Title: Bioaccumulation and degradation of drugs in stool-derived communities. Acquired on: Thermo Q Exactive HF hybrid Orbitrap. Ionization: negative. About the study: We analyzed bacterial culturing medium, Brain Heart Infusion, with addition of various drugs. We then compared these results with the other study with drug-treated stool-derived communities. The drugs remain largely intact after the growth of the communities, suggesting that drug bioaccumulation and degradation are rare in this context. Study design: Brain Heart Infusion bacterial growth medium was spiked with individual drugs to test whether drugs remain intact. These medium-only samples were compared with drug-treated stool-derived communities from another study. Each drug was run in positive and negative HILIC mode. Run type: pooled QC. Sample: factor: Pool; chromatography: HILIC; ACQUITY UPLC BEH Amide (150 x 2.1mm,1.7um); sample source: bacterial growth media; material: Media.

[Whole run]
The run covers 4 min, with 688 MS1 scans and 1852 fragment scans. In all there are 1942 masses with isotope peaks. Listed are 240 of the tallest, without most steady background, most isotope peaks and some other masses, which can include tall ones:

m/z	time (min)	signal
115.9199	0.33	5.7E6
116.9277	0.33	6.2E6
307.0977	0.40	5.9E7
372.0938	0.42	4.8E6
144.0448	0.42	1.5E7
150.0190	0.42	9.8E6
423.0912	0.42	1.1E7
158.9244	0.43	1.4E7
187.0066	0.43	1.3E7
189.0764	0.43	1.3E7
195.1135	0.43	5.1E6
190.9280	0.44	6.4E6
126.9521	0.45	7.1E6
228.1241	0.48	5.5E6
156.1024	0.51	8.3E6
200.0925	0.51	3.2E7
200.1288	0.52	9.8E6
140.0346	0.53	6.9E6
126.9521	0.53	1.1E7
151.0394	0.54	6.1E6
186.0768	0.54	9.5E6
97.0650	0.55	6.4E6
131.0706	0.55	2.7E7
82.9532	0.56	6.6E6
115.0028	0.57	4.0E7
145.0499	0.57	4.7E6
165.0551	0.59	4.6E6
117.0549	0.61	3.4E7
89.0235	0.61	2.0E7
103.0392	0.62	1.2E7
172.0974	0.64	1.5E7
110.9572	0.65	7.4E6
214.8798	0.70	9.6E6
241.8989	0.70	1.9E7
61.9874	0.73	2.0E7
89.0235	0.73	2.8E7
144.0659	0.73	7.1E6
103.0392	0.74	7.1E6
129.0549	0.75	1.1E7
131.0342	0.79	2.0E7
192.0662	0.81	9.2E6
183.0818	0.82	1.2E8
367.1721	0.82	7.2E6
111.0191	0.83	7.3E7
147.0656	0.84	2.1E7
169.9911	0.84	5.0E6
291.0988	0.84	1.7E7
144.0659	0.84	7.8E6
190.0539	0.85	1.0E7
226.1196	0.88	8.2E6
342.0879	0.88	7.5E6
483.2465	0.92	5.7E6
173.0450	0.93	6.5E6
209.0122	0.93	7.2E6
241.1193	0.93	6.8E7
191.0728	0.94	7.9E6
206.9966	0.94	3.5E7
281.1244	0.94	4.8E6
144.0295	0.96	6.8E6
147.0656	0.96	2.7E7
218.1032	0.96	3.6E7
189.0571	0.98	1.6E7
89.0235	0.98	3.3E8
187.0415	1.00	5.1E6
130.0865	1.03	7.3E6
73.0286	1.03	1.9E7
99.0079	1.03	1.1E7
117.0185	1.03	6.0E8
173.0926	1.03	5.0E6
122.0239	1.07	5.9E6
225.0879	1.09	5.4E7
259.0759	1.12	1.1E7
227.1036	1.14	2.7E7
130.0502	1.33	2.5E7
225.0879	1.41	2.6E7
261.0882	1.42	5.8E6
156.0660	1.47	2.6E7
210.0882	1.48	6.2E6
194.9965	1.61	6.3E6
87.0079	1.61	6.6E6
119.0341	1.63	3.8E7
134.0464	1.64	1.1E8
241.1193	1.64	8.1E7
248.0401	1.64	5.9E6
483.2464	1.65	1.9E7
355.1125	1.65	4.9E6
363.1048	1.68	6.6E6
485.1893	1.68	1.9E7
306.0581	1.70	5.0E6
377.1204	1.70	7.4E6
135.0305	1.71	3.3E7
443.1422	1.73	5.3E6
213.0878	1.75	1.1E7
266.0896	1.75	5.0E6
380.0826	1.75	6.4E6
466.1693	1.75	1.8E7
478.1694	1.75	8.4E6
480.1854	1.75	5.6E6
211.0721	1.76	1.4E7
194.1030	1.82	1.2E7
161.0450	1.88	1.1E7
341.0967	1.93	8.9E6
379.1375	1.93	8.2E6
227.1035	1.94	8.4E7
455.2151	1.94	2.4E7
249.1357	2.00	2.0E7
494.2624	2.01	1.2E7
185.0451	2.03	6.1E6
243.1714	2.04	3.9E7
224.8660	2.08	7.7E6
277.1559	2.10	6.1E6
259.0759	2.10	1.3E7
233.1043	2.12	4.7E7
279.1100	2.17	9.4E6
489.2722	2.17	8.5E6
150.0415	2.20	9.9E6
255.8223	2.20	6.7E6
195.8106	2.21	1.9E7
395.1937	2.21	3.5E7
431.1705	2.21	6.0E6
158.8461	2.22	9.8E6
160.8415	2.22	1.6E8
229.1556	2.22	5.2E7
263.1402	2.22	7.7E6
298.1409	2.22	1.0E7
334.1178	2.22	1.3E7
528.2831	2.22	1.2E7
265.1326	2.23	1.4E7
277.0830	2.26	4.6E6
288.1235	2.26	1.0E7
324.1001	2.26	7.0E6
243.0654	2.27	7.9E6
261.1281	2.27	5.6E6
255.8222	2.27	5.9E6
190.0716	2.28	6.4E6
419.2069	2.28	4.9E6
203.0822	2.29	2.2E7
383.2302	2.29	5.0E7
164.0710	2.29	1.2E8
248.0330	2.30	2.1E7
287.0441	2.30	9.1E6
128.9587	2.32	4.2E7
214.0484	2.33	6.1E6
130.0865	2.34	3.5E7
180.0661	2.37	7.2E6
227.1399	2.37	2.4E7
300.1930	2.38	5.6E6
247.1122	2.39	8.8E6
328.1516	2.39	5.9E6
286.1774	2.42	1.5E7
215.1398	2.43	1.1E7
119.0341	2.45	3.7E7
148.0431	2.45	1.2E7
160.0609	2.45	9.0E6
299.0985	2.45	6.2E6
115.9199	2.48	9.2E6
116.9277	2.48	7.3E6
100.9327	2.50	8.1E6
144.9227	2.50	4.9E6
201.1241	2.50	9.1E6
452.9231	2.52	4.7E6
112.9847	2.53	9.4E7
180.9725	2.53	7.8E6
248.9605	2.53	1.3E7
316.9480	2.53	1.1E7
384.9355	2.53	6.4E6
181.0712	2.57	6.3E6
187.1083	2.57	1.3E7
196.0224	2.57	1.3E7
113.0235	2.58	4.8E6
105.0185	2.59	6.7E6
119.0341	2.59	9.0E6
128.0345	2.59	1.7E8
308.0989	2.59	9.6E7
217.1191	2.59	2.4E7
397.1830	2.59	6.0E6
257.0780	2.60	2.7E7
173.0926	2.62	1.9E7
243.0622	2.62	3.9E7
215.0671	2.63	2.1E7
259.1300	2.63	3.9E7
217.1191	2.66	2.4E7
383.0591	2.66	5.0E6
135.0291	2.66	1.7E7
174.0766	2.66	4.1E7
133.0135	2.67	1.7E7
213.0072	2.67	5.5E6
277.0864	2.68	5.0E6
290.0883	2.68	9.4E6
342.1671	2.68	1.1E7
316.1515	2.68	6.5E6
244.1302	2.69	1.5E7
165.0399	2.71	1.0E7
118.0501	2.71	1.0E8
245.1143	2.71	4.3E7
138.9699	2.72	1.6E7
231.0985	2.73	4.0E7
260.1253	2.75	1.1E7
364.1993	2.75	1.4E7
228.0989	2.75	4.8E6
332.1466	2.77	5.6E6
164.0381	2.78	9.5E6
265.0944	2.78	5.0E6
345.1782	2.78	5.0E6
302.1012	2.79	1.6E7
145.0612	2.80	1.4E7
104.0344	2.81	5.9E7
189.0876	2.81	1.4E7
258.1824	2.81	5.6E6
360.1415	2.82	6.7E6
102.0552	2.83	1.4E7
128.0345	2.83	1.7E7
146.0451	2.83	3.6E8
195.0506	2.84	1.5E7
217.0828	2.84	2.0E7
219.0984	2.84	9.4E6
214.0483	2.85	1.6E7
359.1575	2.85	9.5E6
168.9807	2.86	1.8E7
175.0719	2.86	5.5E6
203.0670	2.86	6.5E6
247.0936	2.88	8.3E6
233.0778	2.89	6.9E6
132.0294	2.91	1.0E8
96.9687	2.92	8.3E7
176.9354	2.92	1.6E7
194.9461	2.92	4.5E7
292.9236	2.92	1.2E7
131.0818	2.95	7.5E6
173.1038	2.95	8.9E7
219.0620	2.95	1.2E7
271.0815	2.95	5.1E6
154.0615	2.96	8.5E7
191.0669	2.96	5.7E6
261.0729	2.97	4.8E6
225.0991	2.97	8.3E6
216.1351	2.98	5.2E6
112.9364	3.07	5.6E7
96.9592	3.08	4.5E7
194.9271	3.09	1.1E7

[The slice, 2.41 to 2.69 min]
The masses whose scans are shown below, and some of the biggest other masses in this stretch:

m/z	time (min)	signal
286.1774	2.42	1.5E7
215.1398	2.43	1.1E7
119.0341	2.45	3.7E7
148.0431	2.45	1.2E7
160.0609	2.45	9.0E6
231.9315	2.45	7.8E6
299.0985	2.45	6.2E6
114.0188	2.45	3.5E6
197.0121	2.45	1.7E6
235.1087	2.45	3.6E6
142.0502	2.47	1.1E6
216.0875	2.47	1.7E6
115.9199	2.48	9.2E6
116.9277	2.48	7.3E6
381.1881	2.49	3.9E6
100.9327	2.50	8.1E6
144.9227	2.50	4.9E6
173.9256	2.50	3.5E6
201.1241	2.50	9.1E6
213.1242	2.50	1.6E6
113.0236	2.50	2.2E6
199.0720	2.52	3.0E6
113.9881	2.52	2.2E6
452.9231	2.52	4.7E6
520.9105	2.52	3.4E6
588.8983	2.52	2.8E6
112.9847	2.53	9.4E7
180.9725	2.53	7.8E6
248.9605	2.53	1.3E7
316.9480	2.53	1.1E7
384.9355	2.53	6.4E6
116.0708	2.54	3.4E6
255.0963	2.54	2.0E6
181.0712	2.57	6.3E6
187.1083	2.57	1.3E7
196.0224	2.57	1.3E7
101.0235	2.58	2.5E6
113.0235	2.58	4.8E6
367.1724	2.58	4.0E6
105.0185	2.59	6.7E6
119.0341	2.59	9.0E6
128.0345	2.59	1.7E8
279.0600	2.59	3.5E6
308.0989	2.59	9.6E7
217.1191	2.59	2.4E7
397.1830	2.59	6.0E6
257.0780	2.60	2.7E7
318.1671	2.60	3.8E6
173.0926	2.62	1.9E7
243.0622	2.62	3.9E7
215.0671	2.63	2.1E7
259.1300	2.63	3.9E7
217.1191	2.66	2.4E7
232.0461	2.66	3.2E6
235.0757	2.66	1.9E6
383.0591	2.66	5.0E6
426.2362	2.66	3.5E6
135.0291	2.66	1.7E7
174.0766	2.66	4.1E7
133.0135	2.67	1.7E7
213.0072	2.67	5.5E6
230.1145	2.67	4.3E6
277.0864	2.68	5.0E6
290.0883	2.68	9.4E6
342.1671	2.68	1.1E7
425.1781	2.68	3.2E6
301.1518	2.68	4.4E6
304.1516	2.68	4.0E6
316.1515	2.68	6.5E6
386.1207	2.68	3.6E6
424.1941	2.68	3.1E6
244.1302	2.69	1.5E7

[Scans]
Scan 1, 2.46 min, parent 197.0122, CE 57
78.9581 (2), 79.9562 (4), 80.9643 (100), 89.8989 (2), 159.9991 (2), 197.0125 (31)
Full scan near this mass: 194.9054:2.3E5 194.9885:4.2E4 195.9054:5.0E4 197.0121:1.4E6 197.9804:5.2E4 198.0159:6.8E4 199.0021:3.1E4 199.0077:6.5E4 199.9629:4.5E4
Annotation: Reads as inorganic or metal-containing ion. Estimated probability 0.80.

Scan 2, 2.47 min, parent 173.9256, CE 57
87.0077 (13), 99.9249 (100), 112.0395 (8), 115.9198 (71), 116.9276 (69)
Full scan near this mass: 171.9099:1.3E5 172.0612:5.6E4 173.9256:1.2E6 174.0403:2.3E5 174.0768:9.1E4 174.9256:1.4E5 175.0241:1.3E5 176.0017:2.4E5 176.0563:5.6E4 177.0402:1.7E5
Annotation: Reads as metal adduct ion. Estimated probability 0.86.

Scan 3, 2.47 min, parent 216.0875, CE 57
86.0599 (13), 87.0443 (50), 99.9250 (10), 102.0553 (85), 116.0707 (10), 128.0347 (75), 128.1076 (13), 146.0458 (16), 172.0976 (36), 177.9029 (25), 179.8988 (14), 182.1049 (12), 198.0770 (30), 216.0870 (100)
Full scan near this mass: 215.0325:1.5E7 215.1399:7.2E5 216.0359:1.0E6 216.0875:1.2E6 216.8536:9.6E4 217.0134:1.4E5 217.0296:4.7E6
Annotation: Peaks explained: 198.0770 C9H12NO4-, 172.0976 C8H14NO3-, 146.0458 C5H8NO4-, 128.0347 C5H6NO3-, 102.0553 C4H8NO2-, 87.0443 C4H7O2-. [M-H]- of C9H15NO5, probably 2-(butanoylamino)pentanedioic acid, CCCC(=O)NC(CCC(=O)O)C(=O)O. Estimated probability 0.71. Likely class: Carboxylic acids and derivatives. The spectrum may be mixed.
Chance of each structure for C9H15NO5 [M-H]-:
- 2-(butanoylamino)pentanedioic acid, CCCC(=O)NC(CCC(=O)O)C(=O)O (71%)
- 2-(2-methylpropanoylamino)pentanedioic acid, CC(C)C(=O)NC(CCC(=O)O)C(=O)O (in silico) (5%)
- not listed (24%)

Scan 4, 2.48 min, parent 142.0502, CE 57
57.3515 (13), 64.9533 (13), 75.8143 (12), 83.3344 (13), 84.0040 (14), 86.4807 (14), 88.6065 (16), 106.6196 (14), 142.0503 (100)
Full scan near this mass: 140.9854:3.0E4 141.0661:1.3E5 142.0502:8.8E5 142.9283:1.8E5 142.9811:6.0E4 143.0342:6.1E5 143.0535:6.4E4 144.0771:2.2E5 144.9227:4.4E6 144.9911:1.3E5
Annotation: Tentative composition C6H8NO3-. This ion alone may not settle the call. Some main peaks are unassigned, so the spectrum may be mixed.

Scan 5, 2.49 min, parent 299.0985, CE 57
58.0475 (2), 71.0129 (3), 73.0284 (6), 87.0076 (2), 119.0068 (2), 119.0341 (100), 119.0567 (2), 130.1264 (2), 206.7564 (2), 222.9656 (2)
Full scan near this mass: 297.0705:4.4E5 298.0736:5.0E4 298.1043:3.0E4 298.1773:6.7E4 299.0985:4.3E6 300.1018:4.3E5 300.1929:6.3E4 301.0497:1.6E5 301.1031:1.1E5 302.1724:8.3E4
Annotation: Tentative composition C10H19O10-. This ion alone may not settle the call. Estimated probability 0.73.

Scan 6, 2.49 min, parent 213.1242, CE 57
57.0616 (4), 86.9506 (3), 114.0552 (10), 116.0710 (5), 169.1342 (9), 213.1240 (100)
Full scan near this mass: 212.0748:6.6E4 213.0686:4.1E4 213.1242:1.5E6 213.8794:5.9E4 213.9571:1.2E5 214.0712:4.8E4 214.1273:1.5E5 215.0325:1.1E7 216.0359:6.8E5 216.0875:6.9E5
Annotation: Fragment formulas: 169.1342 C9H17N2O-, 116.0710 C5H10NO2-, 114.0552 C5H8NO2-. C10H17N2O3-; most likely C10H18N2O3 as [M-H]-. No structure assigned. Estimated probability 0.89.
Chance of each structure for C10H18N2O3 [M-H]-:
- H-Pro-Val-OH, CC(C)C(NC(=O)C1CCCN1)C(=O)O (28%)
- Valylproline, CC(C)C(N)C(=O)N1CCCC1C(=O)O (10%)
- Dethiobiotin, CC1NC(=O)NC1CCCCCC(=O)O (8%)
- not listed (54%)

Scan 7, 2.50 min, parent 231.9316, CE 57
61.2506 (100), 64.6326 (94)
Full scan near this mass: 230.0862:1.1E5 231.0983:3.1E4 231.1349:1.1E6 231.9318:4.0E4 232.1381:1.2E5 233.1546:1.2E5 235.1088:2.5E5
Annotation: Reads as inorganic or metal-containing ion. A better scan would help confirm this. Estimated probability 0.78. The spectrum may be mixed.

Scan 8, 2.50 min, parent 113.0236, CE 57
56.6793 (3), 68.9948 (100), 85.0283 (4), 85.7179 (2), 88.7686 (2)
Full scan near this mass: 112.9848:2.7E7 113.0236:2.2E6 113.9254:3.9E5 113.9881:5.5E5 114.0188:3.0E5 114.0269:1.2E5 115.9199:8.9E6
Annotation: C5H5O3-; most likely C5H6O3 as [M-H]-. No structure assigned. Some main peaks are unassigned, so the spectrum may be mixed. The spectrum may be mixed.

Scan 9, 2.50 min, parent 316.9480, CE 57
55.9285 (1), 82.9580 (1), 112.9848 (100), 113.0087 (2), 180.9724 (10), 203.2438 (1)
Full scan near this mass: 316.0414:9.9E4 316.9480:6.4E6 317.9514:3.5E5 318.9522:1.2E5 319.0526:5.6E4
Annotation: Probably not a sample metabolite as such: salt cluster ion, C5H5O10Na4-. Estimated probability 0.91.

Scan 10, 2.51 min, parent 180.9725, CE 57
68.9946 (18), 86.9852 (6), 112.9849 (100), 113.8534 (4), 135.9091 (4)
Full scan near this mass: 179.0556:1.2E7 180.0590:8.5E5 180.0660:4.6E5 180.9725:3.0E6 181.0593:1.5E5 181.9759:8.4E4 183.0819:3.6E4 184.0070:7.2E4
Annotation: [M-H+HCOONa]- of C2HF3O2, probably Trifluoroacetic acid, O=C(O)C(F)(F)F. Estimated probability 0.77. Likely class: Carboxylic acids and derivatives. This ion alone may not settle the call.

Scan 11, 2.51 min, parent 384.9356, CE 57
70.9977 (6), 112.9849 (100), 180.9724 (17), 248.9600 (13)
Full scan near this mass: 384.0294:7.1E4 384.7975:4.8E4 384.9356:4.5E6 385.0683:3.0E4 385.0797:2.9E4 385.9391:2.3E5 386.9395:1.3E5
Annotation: Probably not a sample metabolite as such: salt cluster ion, C6O6F9Na2-. Estimated probability 0.96.

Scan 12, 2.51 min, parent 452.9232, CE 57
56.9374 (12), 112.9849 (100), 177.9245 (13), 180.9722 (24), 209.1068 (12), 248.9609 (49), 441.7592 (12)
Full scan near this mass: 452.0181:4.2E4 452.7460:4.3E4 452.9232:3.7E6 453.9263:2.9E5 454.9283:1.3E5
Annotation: Reads as inorganic or metal-containing ion. Estimated probability 0.80.

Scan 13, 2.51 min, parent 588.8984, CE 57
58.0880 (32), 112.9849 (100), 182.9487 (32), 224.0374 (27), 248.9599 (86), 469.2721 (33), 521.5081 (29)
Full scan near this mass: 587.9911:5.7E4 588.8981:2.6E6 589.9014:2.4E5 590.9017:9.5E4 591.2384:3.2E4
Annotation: Reads as inorganic or metal-containing ion. Estimated probability 0.65.

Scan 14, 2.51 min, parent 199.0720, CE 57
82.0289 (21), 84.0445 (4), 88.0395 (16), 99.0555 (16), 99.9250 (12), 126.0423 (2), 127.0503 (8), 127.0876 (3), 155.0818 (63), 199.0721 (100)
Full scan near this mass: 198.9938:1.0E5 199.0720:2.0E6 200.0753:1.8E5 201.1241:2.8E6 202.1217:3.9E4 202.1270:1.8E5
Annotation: Fragment formulas: 155.0818 C7H11N2O2-, 99.0555 C4H7N2O-, 88.0395 C3H6NO2-, 82.0289 C4H4NO-. Likely 2-[[(2S)-5-oxopyrrolidine-2-carbonyl]amino]propanoic acid, CC(NC(=O)C1CCC(=O)N1)C(=O)O or a close isomer (C8H12N2O4, [M-H]-). Estimated probability 0.73. Likely class: Carboxylic acids and derivatives.

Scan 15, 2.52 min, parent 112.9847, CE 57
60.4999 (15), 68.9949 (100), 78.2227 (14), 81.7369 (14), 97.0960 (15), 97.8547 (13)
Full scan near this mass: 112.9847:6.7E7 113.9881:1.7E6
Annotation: Appears at about the same time as scan 10, and the two masses fit one molecule, C2HF3O2, as [M-H+HCOONa]- there and [M-H]- here. [M-H]- of C2HF3O2; best candidate, uncertain: Trifluoroacetic acid, O=C(O)C(F)(F)F. Estimated probability 0.68. Likely class: Carboxylic acids and derivatives.
Chance of each structure for C2HF3O2 [M-H]-:
- Trifluoroacetic acid, O=C(O)C(F)(F)F (68%)
- not listed (32%)

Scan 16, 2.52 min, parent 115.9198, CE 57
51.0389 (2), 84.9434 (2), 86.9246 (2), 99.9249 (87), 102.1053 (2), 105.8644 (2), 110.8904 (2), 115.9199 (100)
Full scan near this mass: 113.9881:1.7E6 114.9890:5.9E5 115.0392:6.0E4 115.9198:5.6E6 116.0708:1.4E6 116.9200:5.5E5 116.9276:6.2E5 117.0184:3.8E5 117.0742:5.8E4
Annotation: Reads as inorganic or metal-containing ion. Estimated probability 0.65.

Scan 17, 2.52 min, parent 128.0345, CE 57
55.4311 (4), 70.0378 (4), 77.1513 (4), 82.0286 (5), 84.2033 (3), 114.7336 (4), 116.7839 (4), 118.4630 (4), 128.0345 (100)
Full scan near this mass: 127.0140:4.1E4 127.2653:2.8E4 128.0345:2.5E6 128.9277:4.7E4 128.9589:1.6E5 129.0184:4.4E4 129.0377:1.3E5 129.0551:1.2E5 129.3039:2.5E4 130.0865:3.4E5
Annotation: The ion is C5H6NO3-. A better scan would help confirm this.

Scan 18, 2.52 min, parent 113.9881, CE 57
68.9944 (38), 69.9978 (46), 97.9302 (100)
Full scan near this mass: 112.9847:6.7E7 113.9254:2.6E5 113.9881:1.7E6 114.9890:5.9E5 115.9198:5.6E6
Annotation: Tentative composition C2F3O2-. What was isolated is the M+1 isotope of that ion.

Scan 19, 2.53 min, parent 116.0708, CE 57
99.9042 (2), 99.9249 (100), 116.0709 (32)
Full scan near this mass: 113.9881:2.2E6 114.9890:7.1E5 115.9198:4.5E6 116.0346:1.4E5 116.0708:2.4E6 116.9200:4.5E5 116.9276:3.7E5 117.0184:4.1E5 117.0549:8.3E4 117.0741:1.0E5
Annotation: Tentative composition C5H10NO2-. The spectrum may be mixed.

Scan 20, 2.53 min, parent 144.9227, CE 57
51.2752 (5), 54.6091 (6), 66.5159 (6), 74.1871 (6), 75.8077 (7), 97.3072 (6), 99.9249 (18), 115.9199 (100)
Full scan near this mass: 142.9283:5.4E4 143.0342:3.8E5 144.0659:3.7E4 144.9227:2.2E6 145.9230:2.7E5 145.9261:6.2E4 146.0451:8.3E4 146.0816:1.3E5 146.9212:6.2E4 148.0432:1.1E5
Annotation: Reads as inorganic or metal-containing ion. Estimated probability 0.80.

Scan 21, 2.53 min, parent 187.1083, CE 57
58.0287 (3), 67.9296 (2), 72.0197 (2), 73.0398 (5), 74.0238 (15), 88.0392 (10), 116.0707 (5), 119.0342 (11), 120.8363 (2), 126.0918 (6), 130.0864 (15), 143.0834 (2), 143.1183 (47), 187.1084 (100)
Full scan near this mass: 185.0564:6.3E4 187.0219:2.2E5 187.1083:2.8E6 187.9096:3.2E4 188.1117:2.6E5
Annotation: The ion is C8H15N2O3-. Estimated probability 0.90. Likely class: Carboxylic acids and derivatives. A better scan would help confirm this.

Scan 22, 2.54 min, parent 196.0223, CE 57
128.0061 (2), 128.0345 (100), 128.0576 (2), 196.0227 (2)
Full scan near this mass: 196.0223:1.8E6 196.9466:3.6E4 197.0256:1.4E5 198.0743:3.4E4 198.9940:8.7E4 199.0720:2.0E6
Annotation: C6H7NNaO5-; most likely C5H7NO3 as [M-H+HCOONa]-. No structure assigned. This ion alone may not settle the call. Estimated probability 0.77.

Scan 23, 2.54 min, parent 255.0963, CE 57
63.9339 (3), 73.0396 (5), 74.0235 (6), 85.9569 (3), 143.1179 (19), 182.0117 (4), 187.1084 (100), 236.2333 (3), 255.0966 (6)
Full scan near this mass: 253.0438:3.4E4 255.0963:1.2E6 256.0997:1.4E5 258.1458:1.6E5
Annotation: C9H16N2NaO5-; most likely C8H16N2O3 as [M-H+HCOONa]-. No structure assigned. Estimated probability 0.85. Likely class: Carboxylic acids and derivatives. This ion alone may not settle the call.

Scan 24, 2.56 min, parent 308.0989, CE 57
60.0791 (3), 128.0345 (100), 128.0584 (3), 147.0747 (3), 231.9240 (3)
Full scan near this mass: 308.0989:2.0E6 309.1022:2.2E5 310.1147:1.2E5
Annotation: Tentative composition C11H18NO9-. Estimated probability 0.67.
Chance of each structure for C11H19NO9 [M-H]-:
- NC(CCC(=O)OC1OC(CO)C(O)C(O)C1O)C(=O)O (40%)
- not listed (60%)

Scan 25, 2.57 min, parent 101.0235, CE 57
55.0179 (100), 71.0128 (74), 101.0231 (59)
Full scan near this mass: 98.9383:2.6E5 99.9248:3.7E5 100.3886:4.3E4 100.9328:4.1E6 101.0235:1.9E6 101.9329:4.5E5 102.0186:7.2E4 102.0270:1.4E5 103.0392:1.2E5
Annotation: The ion is C4H5O3-. A better scan would help confirm this. Estimated probability 0.90. The spectrum may be mixed.

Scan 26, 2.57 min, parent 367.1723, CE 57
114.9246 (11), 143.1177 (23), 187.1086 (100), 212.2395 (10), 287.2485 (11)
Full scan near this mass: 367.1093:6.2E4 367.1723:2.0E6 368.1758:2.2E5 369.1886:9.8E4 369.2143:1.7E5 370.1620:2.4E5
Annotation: Tentative formulas, best first: C14H27N2O9-, score 0.16. Precursor loses C6H12O6 to 187.1086.

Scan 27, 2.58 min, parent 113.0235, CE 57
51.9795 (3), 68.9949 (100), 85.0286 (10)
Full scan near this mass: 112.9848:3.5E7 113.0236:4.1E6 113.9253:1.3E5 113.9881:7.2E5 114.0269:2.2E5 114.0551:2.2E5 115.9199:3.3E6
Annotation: The ion is C5H5O3-. A better scan would help confirm this. Some main peaks are unassigned, so the spectrum may be mixed. The spectrum may be mixed.

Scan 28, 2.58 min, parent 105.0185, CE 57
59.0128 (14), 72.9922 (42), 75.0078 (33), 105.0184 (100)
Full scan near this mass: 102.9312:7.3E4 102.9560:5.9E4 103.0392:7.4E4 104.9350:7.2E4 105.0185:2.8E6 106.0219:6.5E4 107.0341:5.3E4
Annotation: Tentative composition C3H5O4-. Estimated probability 0.85.

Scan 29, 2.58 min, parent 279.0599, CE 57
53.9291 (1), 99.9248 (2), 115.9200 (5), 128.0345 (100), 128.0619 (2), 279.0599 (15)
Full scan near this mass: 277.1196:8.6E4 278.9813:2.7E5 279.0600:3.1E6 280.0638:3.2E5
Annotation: Comes out with scan 22, and together they fit one molecule, C5H7NO3, as [M-H+HCOONa]- there and [2M+Na-2H]- here. From this scan alone: Tentatively PyroGlu-Glu, O=C(O)CCC(NC(=O)C1CCC(=O)N1)C(=O)O or a related isomer (C10H14N2O6, [M+Na-2H]-). Estimated probability 0.65. Likely class: Carboxylic acids and derivatives. This ion alone may not settle the call.

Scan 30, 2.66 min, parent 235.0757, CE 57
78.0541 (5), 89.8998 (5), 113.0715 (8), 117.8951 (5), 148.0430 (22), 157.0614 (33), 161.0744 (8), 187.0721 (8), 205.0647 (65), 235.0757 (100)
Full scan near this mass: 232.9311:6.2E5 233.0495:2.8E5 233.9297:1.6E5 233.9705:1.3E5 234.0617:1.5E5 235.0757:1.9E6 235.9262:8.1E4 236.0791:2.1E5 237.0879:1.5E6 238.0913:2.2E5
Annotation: Fragments: 205.0647 C7H13N2O3S-, 187.0721 C7H11N2O4-, 161.0744 C6H13N2OS-, 157.0614 C6H9N2O3-, 148.0430 C5H10NO2S-, 113.0715 C5H9N2O-. Tentatively Serylmethionine, CSCCC(NC(=O)C(N)CO)C(=O)O or a related isomer (C8H16N2O4S, [M-H]-). Estimated probability 0.70. Likely class: Carboxylic acids and derivatives.

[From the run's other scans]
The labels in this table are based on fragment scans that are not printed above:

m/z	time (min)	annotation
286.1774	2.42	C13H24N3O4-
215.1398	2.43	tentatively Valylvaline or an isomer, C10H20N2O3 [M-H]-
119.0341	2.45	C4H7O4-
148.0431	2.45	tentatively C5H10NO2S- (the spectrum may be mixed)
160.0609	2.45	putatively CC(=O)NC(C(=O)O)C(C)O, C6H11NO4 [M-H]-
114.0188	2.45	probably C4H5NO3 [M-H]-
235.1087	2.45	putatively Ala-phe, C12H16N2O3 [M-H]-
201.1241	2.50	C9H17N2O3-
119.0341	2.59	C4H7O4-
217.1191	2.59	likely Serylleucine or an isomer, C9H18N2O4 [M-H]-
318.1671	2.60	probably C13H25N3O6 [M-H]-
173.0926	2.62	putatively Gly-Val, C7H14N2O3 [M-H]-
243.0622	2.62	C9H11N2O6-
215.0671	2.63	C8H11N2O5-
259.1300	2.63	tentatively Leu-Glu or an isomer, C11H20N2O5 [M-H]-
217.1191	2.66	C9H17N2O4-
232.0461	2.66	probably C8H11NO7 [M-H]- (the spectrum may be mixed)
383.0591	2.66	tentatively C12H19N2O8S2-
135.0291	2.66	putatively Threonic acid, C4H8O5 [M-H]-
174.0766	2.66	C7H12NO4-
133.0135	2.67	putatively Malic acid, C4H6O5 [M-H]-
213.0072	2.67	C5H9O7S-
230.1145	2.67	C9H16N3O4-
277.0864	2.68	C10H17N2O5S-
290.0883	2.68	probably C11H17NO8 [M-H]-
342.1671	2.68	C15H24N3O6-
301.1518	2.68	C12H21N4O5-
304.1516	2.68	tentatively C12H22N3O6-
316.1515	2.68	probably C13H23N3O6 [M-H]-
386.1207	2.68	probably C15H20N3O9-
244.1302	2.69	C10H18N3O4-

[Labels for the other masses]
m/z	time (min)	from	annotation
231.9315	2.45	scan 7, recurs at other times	probably an inorganic or metal-containing ion (perhaps background, or a peak's tail)
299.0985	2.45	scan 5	tentatively C10H19O10-
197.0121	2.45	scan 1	probably an inorganic or metal-containing ion
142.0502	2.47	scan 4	tentatively C6H8NO3- (the spectrum may be mixed)
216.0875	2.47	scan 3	likely 2-(butanoylamino)pentanedioic acid, C9H15NO5 [M-H]- (the spectrum may be mixed)
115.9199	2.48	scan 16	probably an inorganic or metal-containing ion
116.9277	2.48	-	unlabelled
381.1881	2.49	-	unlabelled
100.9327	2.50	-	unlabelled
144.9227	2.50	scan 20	probably an inorganic or metal-containing ion
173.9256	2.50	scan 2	probably a metal adduct ion
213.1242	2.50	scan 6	probably C10H18N2O3 [M-H]-
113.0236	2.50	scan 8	probably C5H6O3 [M-H]- (the spectrum may be mixed)
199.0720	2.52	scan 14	likely 2-[[(2S)-5-oxopyrrolidine-2-carbonyl]amino]propanoic acid or an isomer, C8H12N2O4 [M-H]-
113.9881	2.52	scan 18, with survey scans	probably an isotope peak of 112.9847
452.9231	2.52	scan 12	probably an inorganic or metal-containing ion
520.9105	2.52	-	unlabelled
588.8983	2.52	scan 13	probably an inorganic or metal-containing ion
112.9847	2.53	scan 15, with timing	probably [M-H]- of the molecule that gives 180.9725 (likely Trifluoroacetic acid), usually a lab contaminant
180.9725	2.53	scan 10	likely Trifluoroacetic acid, C2HF3O2 [M-H+HCOONa]-, usually a lab contaminant
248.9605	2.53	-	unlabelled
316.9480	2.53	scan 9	probably a salt cluster ion
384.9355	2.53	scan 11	probably a salt cluster ion
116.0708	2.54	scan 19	tentatively C5H10NO2- (the spectrum may be mixed)
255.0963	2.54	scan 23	probably C8H16N2O3 [M-H+HCOONa]-
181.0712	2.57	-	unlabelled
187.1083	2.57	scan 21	probably C8H15N2O3-
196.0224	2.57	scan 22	probably C5H7NO3 [M-H+HCOONa]-
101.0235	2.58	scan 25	probably C4H5O3- (the spectrum may be mixed)
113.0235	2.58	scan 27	probably C5H5O3- (the spectrum may be mixed)
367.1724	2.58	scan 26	unlabelled
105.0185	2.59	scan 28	tentatively C3H5O4-
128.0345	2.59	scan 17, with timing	probably [M-H]- of the molecule that gives 196.0224 (C5H7NO3)
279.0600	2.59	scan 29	tentatively PyroGlu-Glu or an isomer, C10H14N2O6 [M+Na-2H]-
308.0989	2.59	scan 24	tentatively C11H18NO9-
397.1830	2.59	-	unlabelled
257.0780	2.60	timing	probably [M-H]- of the molecule that gives 279.0600 (tentatively PyroGlu-Glu or an isomer)
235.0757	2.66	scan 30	tentatively Serylmethionine or an isomer, C8H16N2O4S [M-H]-
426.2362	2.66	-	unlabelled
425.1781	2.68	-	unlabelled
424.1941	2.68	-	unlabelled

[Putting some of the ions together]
- At 2.53 min, 2 masses probably come from one molecule, likely Trifluoroacetic acid (C2HF3O2), usually a lab contaminant: 180.9725 [M-H+HCOONa]- and 112.9847 [M-H]-.
- At 2.57 min, 2 masses probably come from one molecule, C5H7NO3: 196.0224 [M-H+HCOONa]- and 128.0345 [M-H]-.
- At 2.59 min, 2 masses probably come from one molecule, tentatively PyroGlu-Glu or an isomer (C10H14N2O6): 279.0600 [M+Na-2H]- and 257.0780 [M-H]-.